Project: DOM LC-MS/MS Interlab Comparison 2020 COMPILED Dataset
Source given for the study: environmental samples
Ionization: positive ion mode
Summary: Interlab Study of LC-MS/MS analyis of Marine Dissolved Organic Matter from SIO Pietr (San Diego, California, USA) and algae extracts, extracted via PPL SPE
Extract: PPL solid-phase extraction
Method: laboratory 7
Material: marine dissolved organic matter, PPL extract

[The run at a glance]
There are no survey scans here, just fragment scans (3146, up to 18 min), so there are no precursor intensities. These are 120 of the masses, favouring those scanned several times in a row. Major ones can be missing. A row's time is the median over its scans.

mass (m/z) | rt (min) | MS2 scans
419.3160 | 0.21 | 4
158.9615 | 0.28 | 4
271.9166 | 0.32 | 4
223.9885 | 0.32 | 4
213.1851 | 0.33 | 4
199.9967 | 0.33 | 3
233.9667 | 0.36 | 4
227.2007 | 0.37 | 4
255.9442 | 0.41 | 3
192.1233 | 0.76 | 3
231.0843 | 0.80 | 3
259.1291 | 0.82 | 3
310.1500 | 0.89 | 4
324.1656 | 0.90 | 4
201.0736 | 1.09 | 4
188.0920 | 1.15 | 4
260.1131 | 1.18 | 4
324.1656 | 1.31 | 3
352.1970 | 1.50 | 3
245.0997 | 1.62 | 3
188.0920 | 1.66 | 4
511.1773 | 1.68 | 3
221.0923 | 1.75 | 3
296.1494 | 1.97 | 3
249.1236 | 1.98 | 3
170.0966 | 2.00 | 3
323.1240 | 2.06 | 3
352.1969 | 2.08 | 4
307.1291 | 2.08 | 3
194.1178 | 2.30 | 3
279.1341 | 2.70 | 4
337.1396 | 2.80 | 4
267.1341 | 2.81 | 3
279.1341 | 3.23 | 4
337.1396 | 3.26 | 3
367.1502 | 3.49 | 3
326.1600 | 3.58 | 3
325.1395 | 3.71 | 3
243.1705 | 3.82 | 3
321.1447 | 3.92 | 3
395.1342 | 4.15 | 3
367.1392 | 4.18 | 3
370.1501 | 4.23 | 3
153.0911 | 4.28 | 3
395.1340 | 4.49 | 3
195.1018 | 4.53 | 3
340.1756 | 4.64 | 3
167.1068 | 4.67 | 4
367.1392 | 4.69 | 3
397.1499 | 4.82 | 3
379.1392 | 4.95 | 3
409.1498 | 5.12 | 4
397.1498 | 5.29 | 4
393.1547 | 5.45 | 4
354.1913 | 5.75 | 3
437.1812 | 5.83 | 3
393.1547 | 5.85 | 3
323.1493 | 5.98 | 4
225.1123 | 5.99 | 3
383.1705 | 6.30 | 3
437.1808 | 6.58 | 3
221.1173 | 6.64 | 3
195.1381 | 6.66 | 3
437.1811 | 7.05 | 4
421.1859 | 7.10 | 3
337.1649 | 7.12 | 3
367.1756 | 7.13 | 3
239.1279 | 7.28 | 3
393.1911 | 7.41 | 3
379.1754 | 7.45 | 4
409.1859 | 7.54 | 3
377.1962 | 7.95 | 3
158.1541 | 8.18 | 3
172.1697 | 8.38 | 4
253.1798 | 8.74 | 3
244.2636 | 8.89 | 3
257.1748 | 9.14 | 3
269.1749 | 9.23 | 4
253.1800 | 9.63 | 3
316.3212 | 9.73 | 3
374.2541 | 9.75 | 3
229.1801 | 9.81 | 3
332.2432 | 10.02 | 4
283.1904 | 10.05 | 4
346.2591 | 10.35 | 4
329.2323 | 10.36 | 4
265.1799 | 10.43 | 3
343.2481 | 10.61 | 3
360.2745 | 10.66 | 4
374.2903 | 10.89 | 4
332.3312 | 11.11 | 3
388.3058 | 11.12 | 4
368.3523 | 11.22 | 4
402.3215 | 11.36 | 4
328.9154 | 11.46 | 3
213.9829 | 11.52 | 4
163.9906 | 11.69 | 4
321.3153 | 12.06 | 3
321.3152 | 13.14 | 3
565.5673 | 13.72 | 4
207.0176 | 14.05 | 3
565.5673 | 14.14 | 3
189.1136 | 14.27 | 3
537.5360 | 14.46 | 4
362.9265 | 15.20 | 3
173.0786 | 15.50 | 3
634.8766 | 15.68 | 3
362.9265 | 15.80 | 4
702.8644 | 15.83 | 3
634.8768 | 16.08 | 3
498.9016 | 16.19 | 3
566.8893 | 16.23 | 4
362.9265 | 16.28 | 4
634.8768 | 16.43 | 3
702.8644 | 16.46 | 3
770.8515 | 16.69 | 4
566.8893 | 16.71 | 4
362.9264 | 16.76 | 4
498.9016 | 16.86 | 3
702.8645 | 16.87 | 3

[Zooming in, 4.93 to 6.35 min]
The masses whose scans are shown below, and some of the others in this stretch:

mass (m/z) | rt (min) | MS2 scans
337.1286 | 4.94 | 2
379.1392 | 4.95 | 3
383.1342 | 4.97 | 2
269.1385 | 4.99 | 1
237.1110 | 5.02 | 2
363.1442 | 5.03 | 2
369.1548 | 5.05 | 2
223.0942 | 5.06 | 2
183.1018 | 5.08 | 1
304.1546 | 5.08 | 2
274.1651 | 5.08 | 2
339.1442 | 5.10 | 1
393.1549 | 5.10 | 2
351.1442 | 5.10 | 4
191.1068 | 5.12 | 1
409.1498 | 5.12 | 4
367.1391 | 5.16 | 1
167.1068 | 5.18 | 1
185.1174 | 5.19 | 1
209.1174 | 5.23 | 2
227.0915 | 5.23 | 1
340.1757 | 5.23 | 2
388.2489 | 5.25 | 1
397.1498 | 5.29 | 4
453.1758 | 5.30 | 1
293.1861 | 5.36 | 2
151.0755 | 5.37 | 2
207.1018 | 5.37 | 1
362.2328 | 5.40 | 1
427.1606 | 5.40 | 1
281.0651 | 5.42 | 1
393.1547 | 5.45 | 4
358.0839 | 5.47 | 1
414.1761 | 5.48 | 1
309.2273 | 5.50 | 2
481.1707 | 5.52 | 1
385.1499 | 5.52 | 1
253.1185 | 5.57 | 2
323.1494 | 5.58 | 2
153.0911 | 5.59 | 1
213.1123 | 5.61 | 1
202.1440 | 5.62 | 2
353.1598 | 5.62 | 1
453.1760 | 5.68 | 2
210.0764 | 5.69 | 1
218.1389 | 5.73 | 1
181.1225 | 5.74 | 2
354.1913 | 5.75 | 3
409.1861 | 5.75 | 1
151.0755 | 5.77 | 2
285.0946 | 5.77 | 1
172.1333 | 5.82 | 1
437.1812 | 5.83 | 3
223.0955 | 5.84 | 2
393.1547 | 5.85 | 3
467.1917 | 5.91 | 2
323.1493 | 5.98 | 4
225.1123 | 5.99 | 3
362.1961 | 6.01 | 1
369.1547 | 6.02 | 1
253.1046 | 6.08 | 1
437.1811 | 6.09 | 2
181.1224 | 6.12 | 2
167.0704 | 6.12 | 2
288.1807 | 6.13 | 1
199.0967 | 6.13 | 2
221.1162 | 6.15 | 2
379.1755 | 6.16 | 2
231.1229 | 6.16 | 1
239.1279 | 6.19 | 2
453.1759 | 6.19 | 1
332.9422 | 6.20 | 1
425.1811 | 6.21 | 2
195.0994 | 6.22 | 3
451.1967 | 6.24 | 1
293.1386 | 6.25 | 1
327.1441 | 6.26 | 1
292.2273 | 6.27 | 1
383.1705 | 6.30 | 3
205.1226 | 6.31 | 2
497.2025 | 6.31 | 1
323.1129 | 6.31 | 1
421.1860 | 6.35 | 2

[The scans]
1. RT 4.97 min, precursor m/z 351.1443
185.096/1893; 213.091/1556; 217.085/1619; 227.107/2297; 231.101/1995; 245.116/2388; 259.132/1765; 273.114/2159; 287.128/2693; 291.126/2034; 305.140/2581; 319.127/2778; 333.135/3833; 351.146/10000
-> C18H23O7+; most likely C18H22O7 as [M+H]+. No structure assigned. Estimated probability 0.94.
Annotated peaks:
185.096 = C13H13O+
213.091 = C14H13O2+
227.107 = C15H15O2+
273.114 = C16H17O4+ loss of C2H6O3
287.128 = C17H19O4+ loss of CH2O2 + H2O
305.140 = C17H21O5+ loss of CH2O2
333.135 = C18H21O6+ loss of H2O
351.146 = precursor

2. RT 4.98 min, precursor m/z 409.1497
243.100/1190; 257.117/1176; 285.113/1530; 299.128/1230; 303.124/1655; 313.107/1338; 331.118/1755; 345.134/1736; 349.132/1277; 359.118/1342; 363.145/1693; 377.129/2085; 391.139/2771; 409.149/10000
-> C20H25O9+; most likely C20H24O9 as [M+H]+. No structure assigned. Estimated probability 0.90.
Annotated peaks:
285.113 = C17H17O4+
303.124 = C17H19O5+
313.107 = C18H17O5+
331.118 = C18H19O6+ loss of C2H6O3
345.134 = C19H21O6+ loss of CH2O2 + H2O
363.145 = C19H23O7+ loss of CH2O2
391.139 = C20H23O8+ loss of H2O
409.149 = precursor

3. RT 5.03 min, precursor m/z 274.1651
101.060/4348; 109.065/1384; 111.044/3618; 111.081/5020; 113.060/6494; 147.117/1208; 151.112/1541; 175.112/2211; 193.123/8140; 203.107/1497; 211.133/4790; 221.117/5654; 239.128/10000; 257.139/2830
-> Ion formula C13H24NO5+; adduct and structure open. Estimated probability 1.00.
Annotated peaks:
101.060 = C5H9O2+
109.065 = C7H9O+
111.044 = C6H7O2+
111.081 = C7H11O+
113.060 = C6H9O2+
147.117 = C11H15+
151.112 = C10H15O+
175.112 = C12H15O+
193.123 = C12H17O2+
203.107 = C13H15O2+
211.133 = C12H19O3+ loss of CH5NO2
221.117 = C13H17O3+ loss of 2 H2O + NH3
239.128 = C13H19O4+ loss of H2O + NH3
257.139 = C13H21O5+ loss of NH3

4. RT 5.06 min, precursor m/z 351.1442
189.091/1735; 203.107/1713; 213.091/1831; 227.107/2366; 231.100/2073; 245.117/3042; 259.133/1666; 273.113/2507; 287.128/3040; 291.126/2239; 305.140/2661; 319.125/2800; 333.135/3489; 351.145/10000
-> C18H23O7+; most likely C18H22O7 as [M+H]+. No structure assigned. Estimated probability 0.95.
Annotated peaks:
189.091 = C12H13O2+
203.107 = C13H15O2+
213.091 = C14H13O2+
227.107 = C15H15O2+
245.117 = C15H17O3+
259.133 = C16H19O3+ loss of C2H4O4
273.113 = C16H17O4+ loss of C2H6O3
305.140 = C17H21O5+ loss of CH2O2
333.135 = C18H21O6+ loss of H2O
351.145 = precursor

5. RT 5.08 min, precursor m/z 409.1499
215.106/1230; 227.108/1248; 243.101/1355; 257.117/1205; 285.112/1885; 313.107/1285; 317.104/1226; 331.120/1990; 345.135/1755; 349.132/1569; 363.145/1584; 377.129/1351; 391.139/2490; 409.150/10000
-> C20H25O9+; most likely C20H24O9 as [M+H]+. No structure assigned. Estimated probability 0.96.
Annotated peaks:
227.108 = C15H15O2+
285.112 = C17H17O4+
313.107 = C18H17O5+
345.135 = C19H21O6+ loss of CH2O2 + H2O
363.145 = C19H23O7+ loss of CH2O2
391.139 = C20H23O8+ loss of H2O
409.150 = precursor

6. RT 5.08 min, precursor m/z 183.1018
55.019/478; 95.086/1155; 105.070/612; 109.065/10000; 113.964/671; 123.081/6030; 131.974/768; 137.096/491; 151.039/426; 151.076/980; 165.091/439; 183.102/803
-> Ion formula C10H15O3+; adduct and structure open. Estimated probability 1.00.
Annotated peaks:
55.019 = C3H3O+
95.086 = C7H11+ loss of C3H4O3
105.070 = C8H9+ loss of C2H6O3
109.065 = C7H9O+ loss of C3H6O2
123.081 = C8H11O+ loss of C2H4O2
137.096 = C9H13O+ loss of CH2O2
151.076 = C9H11O2+ loss of CH4O
165.091 = C10H13O2+ loss of H2O
183.102 = precursor

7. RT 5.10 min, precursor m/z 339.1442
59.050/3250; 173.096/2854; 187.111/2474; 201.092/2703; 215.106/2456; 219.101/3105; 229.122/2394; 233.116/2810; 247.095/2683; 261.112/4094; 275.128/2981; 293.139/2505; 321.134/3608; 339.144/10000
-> C17H23O7+; most likely C17H22O7 as [M+H]+. No structure assigned. Estimated probability 0.93.
Annotated peaks:
59.050 = C3H7O+
173.096 = C12H13O+
201.092 = C13H13O2+
229.122 = C15H17O2+
261.112 = C15H17O4+ loss of C2H6O3
275.128 = C16H19O4+ loss of CH2O2 + H2O
293.139 = C16H21O5+ loss of CH2O2
321.134 = C17H21O6+ loss of H2O
339.144 = precursor

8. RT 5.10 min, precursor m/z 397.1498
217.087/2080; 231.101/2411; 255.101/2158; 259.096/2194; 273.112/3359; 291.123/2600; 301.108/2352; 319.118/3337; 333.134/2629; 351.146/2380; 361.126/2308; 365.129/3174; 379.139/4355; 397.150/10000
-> C19H25O9+; most likely C19H24O9 as [M+H]+. No structure assigned. Estimated probability 0.94.
Annotated peaks:
217.087 = C13H13O3+
291.123 = C16H19O5+
301.108 = C17H17O5+
319.118 = C17H19O6+ loss of C2H6O3
333.134 = C18H21O6+ loss of CH2O2 + H2O
379.139 = C19H23O8+ loss of H2O
397.150 = precursor

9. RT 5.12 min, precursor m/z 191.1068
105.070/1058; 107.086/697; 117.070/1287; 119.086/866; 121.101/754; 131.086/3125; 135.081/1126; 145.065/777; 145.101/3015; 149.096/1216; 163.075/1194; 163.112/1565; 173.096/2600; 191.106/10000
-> Ion formula C12H15O2+; adduct and structure open. Estimated probability 1.00.
Annotated peaks:
105.070 = C8H9+ loss of C4H6O2
107.086 = C8H11+ loss of C4H4O2
117.070 = C9H9+ loss of C3H6O2
119.086 = C9H11+ loss of C3H4O2
121.101 = C9H13+ loss of C3H2O2
131.086 = C10H11+ loss of C2H4O2
135.081 = C9H11O+ loss of C3H4O
145.065 = C10H9O+ loss of C2H6O
145.101 = C11H13+ loss of CH2O2
149.096 = C10H13O+ loss of C2H2O
163.075 = C10H11O2+ loss of C2H4
163.112 = C11H15O+ loss of CO
173.096 = C12H13O+ loss of H2O
191.106 = precursor

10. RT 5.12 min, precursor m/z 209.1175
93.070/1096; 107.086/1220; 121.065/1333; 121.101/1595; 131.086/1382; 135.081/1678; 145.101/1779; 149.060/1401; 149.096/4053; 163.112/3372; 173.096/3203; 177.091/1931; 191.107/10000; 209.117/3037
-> Ion formula C12H17O3+; adduct and structure open. Estimated probability 1.00.
Annotated peaks:
93.070 = C7H9+
107.086 = C8H11+
121.065 = C8H9O+ loss of C4H8O2
121.101 = C9H13+ loss of C3H4O3
131.086 = C10H11+ loss of C2H6O3
135.081 = C9H11O+ loss of C3H6O2
145.101 = C11H13+ loss of CH2O2 + H2O
149.060 = C9H9O2+ loss of C3H8O
149.096 = C10H13O+ loss of C2H4O2
163.112 = C11H15O+ loss of CH2O2
173.096 = C12H13O+ loss of 2 H2O
177.091 = C11H13O2+ loss of CH4O
191.107 = C12H15O2+ loss of H2O
209.117 = precursor

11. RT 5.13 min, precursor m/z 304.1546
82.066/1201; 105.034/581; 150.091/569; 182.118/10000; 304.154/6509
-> Putatively Cocaine (C17H21NO4, [M+H]+): COC(=O)C1C(OC(=O)c2ccccc2)CC2CCC1N2C.
Annotated peaks:
82.066 = C5H8N+
105.034 = C7H5O+ benzoyl
150.091 = C9H12NO+
182.118 = C10H16NO2+ (*C1CC2CCC(C1C(=O)OC)N2C)
304.154 = precursor

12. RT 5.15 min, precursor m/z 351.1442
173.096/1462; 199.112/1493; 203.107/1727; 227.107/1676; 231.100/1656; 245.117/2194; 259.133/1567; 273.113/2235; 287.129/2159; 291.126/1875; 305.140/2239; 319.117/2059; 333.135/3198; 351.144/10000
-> Ion formula C18H23O7+; adduct and structure open. Estimated probability 1.00.
Annotated peaks:
173.096 = C12H13O+
199.112 = C14H15O+
203.107 = C13H15O2+
227.107 = C15H15O2+
259.133 = C16H19O3+ loss of C2H4O4
273.113 = C16H17O4+ loss of C2H6O3
287.129 = C17H19O4+ loss of CH2O2 + H2O
305.140 = C17H21O5+ loss of CH2O2
333.135 = C18H21O6+ loss of H2O
351.144 = precursor

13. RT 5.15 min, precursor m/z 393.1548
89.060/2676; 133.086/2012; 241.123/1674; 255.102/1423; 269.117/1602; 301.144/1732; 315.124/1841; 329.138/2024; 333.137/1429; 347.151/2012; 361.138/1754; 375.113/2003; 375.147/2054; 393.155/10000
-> C20H25O8+; most likely C20H24O8 as [M+H]+. No structure assigned. Estimated probability 0.94.
Annotated peaks:
89.060 = C4H9O2+
133.086 = C6H13O3+
241.123 = C16H17O2+
255.102 = C16H15O3+
301.144 = C18H21O4+ loss of C2H4O4
315.124 = C18H19O5+ loss of C2H6O3
347.151 = C19H23O6+ loss of CH2O2
393.155 = precursor

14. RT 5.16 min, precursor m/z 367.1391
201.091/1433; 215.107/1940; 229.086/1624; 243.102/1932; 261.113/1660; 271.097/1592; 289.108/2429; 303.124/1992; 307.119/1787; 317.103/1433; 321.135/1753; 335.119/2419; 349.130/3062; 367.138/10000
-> C18H23O8+; most likely C18H22O8 as [M+H]+. No structure assigned. Estimated probability 0.95.
Annotated peaks:
201.091 = C13H13O2+
215.107 = C14H15O2+
229.086 = C14H13O3+
243.102 = C15H15O3+
261.113 = C15H17O4+
271.097 = C16H15O4+
289.108 = C16H17O5+ loss of C2H6O3
303.124 = C17H19O5+ loss of CH2O2 + H2O
307.119 = C16H19O6+ loss of C2H4O2
317.103 = C17H17O6+
321.135 = C17H21O6+ loss of CH2O2
349.130 = C18H21O7+ loss of H2O
367.138 = precursor

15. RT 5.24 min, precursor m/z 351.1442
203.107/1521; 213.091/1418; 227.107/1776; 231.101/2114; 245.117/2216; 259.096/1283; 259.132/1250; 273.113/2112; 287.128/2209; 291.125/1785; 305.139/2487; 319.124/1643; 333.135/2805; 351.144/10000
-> C18H23O7+; most likely C18H22O7 as [M+H]+. No structure assigned. Estimated probability 0.93.
Annotated peaks:
203.107 = C13H15O2+
227.107 = C15H15O2+
273.113 = C16H17O4+ loss of C2H6O3
305.139 = C17H21O5+ loss of CH2O2
333.135 = C18H21O6+ loss of H2O
351.144 = precursor

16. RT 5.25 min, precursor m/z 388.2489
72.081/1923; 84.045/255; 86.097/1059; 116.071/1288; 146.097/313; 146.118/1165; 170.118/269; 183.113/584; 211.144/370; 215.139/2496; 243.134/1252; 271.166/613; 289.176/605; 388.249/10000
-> Ion formula probably C23H34NO4+. This scan alone may not settle the call. Estimated probability 0.83.
Ranked candidates for C23H30O4 [M+NH4]+:
Nestoron, C=C1CC2C3CCC4=CC(=O)CCC4C3CCC2(C)C1(OC(C)=O)C(C)=O 0.19
not listed 0.81
Annotated peaks:
72.081 = C4H10N+
84.045 = C4H6NO+
86.097 = C5H12N+
116.071 = C5H10NO2+
146.097 = C10H12N+
146.118 = C7H16NO2+
170.118 = C9H16NO2+
388.249 = precursor

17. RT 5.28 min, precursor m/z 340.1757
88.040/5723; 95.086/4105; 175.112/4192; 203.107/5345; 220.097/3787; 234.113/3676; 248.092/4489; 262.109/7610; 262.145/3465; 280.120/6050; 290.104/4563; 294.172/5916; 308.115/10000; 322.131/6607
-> Ion formula C17H26NO6+; adduct and structure open. Estimated probability 0.94.
Annotated peaks:
88.040 = C3H6NO2+
95.086 = C7H11+
175.112 = C12H15O+
203.107 = C13H15O2+
220.097 = C12H14NO3+
234.113 = C13H16NO3+
262.145 = C15H20NO3+ loss of C2H6O3
294.172 = C16H24NO4+ loss of CH2O2

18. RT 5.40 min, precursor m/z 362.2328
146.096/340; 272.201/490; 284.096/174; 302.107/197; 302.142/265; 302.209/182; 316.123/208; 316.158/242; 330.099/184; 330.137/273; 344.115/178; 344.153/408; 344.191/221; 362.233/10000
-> Ion formula C21H32NO4+; adduct and structure open.

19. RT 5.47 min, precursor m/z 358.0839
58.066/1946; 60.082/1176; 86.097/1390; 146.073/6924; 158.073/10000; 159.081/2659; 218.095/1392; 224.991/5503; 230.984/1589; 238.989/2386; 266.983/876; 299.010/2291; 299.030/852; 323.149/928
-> Probably not a sample metabolite as such: calcium adduct ion, CaC10H24NO8S+. Estimated probability 0.54.

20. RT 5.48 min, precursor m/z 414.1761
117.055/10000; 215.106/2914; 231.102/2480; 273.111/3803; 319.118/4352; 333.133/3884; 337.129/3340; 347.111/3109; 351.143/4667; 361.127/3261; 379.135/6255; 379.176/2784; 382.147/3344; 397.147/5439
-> Ion formula probably C19H28NO9+.

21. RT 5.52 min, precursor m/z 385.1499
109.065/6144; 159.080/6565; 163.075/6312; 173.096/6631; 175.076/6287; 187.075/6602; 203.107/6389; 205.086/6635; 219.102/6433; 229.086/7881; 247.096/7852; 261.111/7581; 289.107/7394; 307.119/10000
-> Ion formula probably C18H25O9+. Estimated probability 0.89.
Annotated peaks:
109.065 = C7H9O+
159.080 = C11H11O+
163.075 = C10H11O2+
173.096 = C12H13O+
175.076 = C11H11O2+
187.075 = C12H11O2+
203.107 = C13H15O2+
205.086 = C12H13O3+
219.102 = C13H15O3+
247.096 = C14H15O4+
289.107 = C16H17O5+
307.119 = C16H19O6+ loss of C2H6O3

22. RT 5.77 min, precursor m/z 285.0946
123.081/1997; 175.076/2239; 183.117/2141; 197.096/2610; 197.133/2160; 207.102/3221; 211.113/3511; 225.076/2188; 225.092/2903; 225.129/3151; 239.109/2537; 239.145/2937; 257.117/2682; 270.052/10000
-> Ion formula probably C11H18NaO7+. This ion alone may not settle the call.

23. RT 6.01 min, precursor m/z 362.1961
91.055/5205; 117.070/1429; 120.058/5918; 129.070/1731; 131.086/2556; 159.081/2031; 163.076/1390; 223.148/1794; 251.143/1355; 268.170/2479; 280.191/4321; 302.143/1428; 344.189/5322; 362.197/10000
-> C20H28NO5+; most likely C20H27NO5 as [M+H]+. No structure assigned. Estimated probability 0.80.
Annotated peaks:
91.055 = C7H7+
117.070 = C9H9+
120.058 = C8H8O+•
129.070 = C10H9+
131.086 = C10H11+
159.081 = C11H11O+
163.076 = C10H11O2+
223.148 = C17H19+
251.143 = C18H19O+
268.170 = C18H22NO+ loss of C2H6O4
280.191 = C16H26NO3+ loss of C4H2O2
362.197 = precursor

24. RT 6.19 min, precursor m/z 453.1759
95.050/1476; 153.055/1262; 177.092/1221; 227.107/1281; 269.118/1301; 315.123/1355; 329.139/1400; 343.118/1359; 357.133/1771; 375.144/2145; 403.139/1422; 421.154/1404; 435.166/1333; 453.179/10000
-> C22H29O10+; most likely C22H28O10 as [M+H]+. No structure assigned. Estimated probability 0.92.
Annotated peaks:
95.050 = C6H7O+
153.055 = C8H9O3+
177.092 = C11H13O2+
227.107 = C15H15O2+
269.118 = C17H17O3+
315.123 = C18H19O5+
329.139 = C19H21O5+
343.118 = C19H19O6+
435.166 = C22H27O9+ loss of H2O
453.179 = precursor

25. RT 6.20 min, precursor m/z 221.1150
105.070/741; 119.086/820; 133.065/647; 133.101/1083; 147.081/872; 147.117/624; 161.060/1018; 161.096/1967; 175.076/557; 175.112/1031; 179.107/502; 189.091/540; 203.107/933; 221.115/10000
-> C11H18NaO3+; most likely C11H18O3 as [M+Na]+. No structure assigned. Estimated probability 0.82.
Annotated peaks:
105.070 = C8H9+
119.086 = C9H11+
133.065 = C9H9O+
133.101 = C10H13+
147.081 = C10H11O+
147.117 = C11H15+
161.096 = C11H13O+
179.107 = C11H15O2+
221.115 = precursor

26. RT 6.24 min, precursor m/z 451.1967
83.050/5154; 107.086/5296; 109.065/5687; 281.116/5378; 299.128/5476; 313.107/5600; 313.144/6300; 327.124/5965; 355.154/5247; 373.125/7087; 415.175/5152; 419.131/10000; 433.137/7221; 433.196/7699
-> Ion formula C23H31O9+; adduct and structure open. This scan alone may not settle the call. Estimated probability 0.94.
Annotated peaks:
83.050 = C5H7O+
107.086 = C8H11+
109.065 = C7H9O+
299.128 = C18H19O4+
313.144 = C19H21O4+
355.154 = C21H23O5+

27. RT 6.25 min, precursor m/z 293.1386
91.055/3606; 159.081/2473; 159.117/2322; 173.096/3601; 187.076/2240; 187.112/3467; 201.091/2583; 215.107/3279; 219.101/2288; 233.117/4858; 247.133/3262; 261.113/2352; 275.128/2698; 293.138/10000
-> Ion formula C16H21O5+; adduct and structure open. Estimated probability 1.00.
Annotated peaks:
91.055 = C7H7+
159.081 = C11H11O+
159.117 = C12H15+
173.096 = C12H13O+
187.076 = C12H11O2+
187.112 = C13H15O+
201.091 = C13H13O2+ loss of C3H8O3
215.107 = C14H15O2+ loss of C2H6O3
247.133 = C15H19O3+ loss of CH2O2
261.113 = C15H17O4+ loss of CH4O
275.128 = C16H19O4+ loss of H2O
293.138 = precursor

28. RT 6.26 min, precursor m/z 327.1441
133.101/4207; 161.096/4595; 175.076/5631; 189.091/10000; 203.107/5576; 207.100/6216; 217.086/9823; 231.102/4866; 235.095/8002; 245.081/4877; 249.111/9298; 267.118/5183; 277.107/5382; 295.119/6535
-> C16H23O7+; most likely C16H22O7 as [M+H]+. No structure assigned. Estimated probability 0.84.
Annotated peaks:
133.101 = C10H13+
161.096 = C11H13O+
175.076 = C11H11O2+
189.091 = C12H13O2+
203.107 = C13H15O2+
217.086 = C13H13O3+
231.102 = C14H15O3+
277.107 = C15H17O5+
295.119 = C15H19O6+ loss of CH4O

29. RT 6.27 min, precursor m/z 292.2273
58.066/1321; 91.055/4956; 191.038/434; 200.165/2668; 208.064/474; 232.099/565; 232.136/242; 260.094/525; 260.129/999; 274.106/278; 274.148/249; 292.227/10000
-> C18H30NO2+; most likely C18H29NO2 as [M+H]+. No structure assigned. This scan alone may not settle the call. Estimated probability 0.73.
Annotated peaks:
58.066 = C3H8N+
91.055 = C7H7+
200.165 = C11H22NO2+ loss of C7H8
292.227 = precursor

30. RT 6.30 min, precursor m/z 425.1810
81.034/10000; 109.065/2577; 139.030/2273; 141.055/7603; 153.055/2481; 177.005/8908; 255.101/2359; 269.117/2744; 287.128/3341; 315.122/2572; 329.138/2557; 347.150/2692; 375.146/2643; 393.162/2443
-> C21H29O9+; most likely C21H28O9 as [M+H]+. No structure assigned. Estimated probability 0.82.
Annotated peaks:
81.034 = C5H5O+
109.065 = C7H9O+
141.055 = C7H9O3+
153.055 = C8H9O3+
287.128 = C17H19O4+
347.150 = C19H23O6+ loss of C2H6O3
375.146 = C20H23O7+

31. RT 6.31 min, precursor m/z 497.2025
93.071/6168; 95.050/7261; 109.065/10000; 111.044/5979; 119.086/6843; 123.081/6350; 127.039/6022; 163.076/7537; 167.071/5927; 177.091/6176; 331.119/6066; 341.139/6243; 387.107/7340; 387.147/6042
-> Ion formula probably C24H33O11+. Estimated probability 0.57.
Annotated peaks:
93.071 = C7H9+
95.050 = C6H7O+
109.065 = C7H9O+
111.044 = C6H7O2+
119.086 = C9H11+
123.081 = C8H11O+
127.039 = C6H7O3+
163.076 = C10H11O2+
167.071 = C9H11O3+
177.091 = C11H13O2+
331.119 = C18H19O6+

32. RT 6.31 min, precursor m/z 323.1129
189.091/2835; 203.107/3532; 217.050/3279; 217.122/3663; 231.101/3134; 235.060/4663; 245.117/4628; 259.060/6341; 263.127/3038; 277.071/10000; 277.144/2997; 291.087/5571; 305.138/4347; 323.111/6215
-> C16H19O7+; most likely C16H18O7 as [M+H]+. No structure assigned. Estimated probability 0.83.
Annotated peaks:
189.091 = C12H13O2+
203.107 = C13H15O2+
217.050 = C12H9O4+
235.060 = C12H11O5+ loss of C4H8O2
245.117 = C15H17O3+ loss of CH2O4
259.060 = C14H11O5+
277.071 = C14H13O6+ loss of C2H6O
291.087 = C15H15O6+ loss of CH4O
323.111 = precursor

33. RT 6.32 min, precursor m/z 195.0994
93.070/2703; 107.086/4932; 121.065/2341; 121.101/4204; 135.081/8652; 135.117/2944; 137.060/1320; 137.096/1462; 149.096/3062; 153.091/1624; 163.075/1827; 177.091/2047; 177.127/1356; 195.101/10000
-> Ion formula probably C9H16NaO3+. This ion alone may not settle the call. Estimated probability 0.57.
Annotated peaks:
93.070 = C7H9+
107.086 = C8H11+
121.065 = C8H9O+
121.101 = C9H13+
135.081 = C9H11O+
137.096 = C9H13O+
153.091 = C9H13O2+
195.101 = precursor

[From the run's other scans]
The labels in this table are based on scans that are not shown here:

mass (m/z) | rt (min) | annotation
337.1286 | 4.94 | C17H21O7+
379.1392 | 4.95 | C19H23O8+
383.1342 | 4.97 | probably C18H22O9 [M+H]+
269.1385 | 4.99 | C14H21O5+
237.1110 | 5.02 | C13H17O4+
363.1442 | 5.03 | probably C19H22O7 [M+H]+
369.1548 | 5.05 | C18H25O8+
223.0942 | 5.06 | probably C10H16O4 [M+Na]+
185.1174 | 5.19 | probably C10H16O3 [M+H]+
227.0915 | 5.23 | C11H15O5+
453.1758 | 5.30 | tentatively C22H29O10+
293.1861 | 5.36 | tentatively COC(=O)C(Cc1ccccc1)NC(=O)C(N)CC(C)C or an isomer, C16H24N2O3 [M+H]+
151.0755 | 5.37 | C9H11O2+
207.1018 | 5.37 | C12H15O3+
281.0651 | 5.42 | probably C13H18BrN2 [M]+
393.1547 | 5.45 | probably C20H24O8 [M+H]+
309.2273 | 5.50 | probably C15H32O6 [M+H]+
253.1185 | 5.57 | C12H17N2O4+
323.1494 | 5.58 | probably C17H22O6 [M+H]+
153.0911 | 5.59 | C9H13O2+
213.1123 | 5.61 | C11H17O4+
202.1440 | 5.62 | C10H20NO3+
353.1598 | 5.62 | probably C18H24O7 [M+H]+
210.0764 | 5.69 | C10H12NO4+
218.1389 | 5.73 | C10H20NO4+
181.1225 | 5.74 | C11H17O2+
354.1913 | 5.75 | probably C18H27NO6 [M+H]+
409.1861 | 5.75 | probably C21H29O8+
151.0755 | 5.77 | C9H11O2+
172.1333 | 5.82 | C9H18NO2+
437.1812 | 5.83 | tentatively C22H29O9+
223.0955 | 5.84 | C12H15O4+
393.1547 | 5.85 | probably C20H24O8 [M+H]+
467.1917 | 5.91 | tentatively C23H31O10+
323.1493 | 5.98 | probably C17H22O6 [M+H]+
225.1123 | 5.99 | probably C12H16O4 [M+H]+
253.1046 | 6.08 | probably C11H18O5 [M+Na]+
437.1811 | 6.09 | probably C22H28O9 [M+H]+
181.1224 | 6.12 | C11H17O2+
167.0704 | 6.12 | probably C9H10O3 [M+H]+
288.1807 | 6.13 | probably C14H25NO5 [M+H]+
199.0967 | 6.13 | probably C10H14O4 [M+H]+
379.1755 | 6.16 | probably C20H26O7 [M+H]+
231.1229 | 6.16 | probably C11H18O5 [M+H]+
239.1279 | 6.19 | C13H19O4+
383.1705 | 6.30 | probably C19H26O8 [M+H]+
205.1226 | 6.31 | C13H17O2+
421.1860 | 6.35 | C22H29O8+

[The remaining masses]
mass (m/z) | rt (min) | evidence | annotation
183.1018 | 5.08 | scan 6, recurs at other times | C10H15O3+ (perhaps background, or a peak's tail)
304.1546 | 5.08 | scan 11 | putatively Cocaine, C17H21NO4 [M+H]+
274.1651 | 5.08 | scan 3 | C13H24NO5+
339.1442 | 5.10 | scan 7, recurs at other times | probably C17H22O7 [M+H]+ (perhaps background, or a peak's tail)
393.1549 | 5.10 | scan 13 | probably C20H24O8 [M+H]+
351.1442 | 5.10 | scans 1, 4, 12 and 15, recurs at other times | probably C18H22O7 [M+H]+ (perhaps background, or a peak's tail)
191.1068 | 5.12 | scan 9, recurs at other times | C12H15O2+ (perhaps background, or a peak's tail)
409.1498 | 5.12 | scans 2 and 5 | probably C20H24O9 [M+H]+
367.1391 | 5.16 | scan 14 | probably C18H22O8 [M+H]+
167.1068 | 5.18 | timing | probably [M+H-H2O]+ of the molecule that gives 185.1174 (C10H16O3)
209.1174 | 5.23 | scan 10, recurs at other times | C12H17O3+ (perhaps background, or a peak's tail)
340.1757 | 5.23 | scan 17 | C17H26NO6+
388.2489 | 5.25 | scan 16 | tentatively C23H34NO4+
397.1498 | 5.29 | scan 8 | probably C19H24O9 [M+H]+
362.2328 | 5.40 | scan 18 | probably C21H32NO4+
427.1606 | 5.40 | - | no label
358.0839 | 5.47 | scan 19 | probably a calcium adduct ion
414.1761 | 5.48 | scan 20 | tentatively C19H28NO9+
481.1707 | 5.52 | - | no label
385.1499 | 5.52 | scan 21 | tentatively C18H25O9+
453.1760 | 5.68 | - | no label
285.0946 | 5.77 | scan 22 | tentatively C11H18NaO7+
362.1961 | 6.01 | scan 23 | probably C20H27NO5 [M+H]+
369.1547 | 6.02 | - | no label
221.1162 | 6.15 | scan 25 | probably C11H18O3 [M+Na]+
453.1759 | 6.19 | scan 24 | probably C22H28O10 [M+H]+
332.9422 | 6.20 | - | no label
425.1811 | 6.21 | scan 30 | probably C21H28O9 [M+H]+
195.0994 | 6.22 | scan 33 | tentatively C9H16NaO3+
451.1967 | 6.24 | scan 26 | probably C23H31O9+
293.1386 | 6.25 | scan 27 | C16H21O5+
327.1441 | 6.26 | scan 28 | probably C16H22O7 [M+H]+
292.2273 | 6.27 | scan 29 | probably C18H29NO2 [M+H]+
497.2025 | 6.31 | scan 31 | tentatively C24H33O11+
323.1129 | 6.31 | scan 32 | probably C16H18O7 [M+H]+

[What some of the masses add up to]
- At 5.19 min, 2 masses probably come from one molecule, C10H16O3: 185.1174 [M+H]+ and 167.1068 [M+H-H2O]+.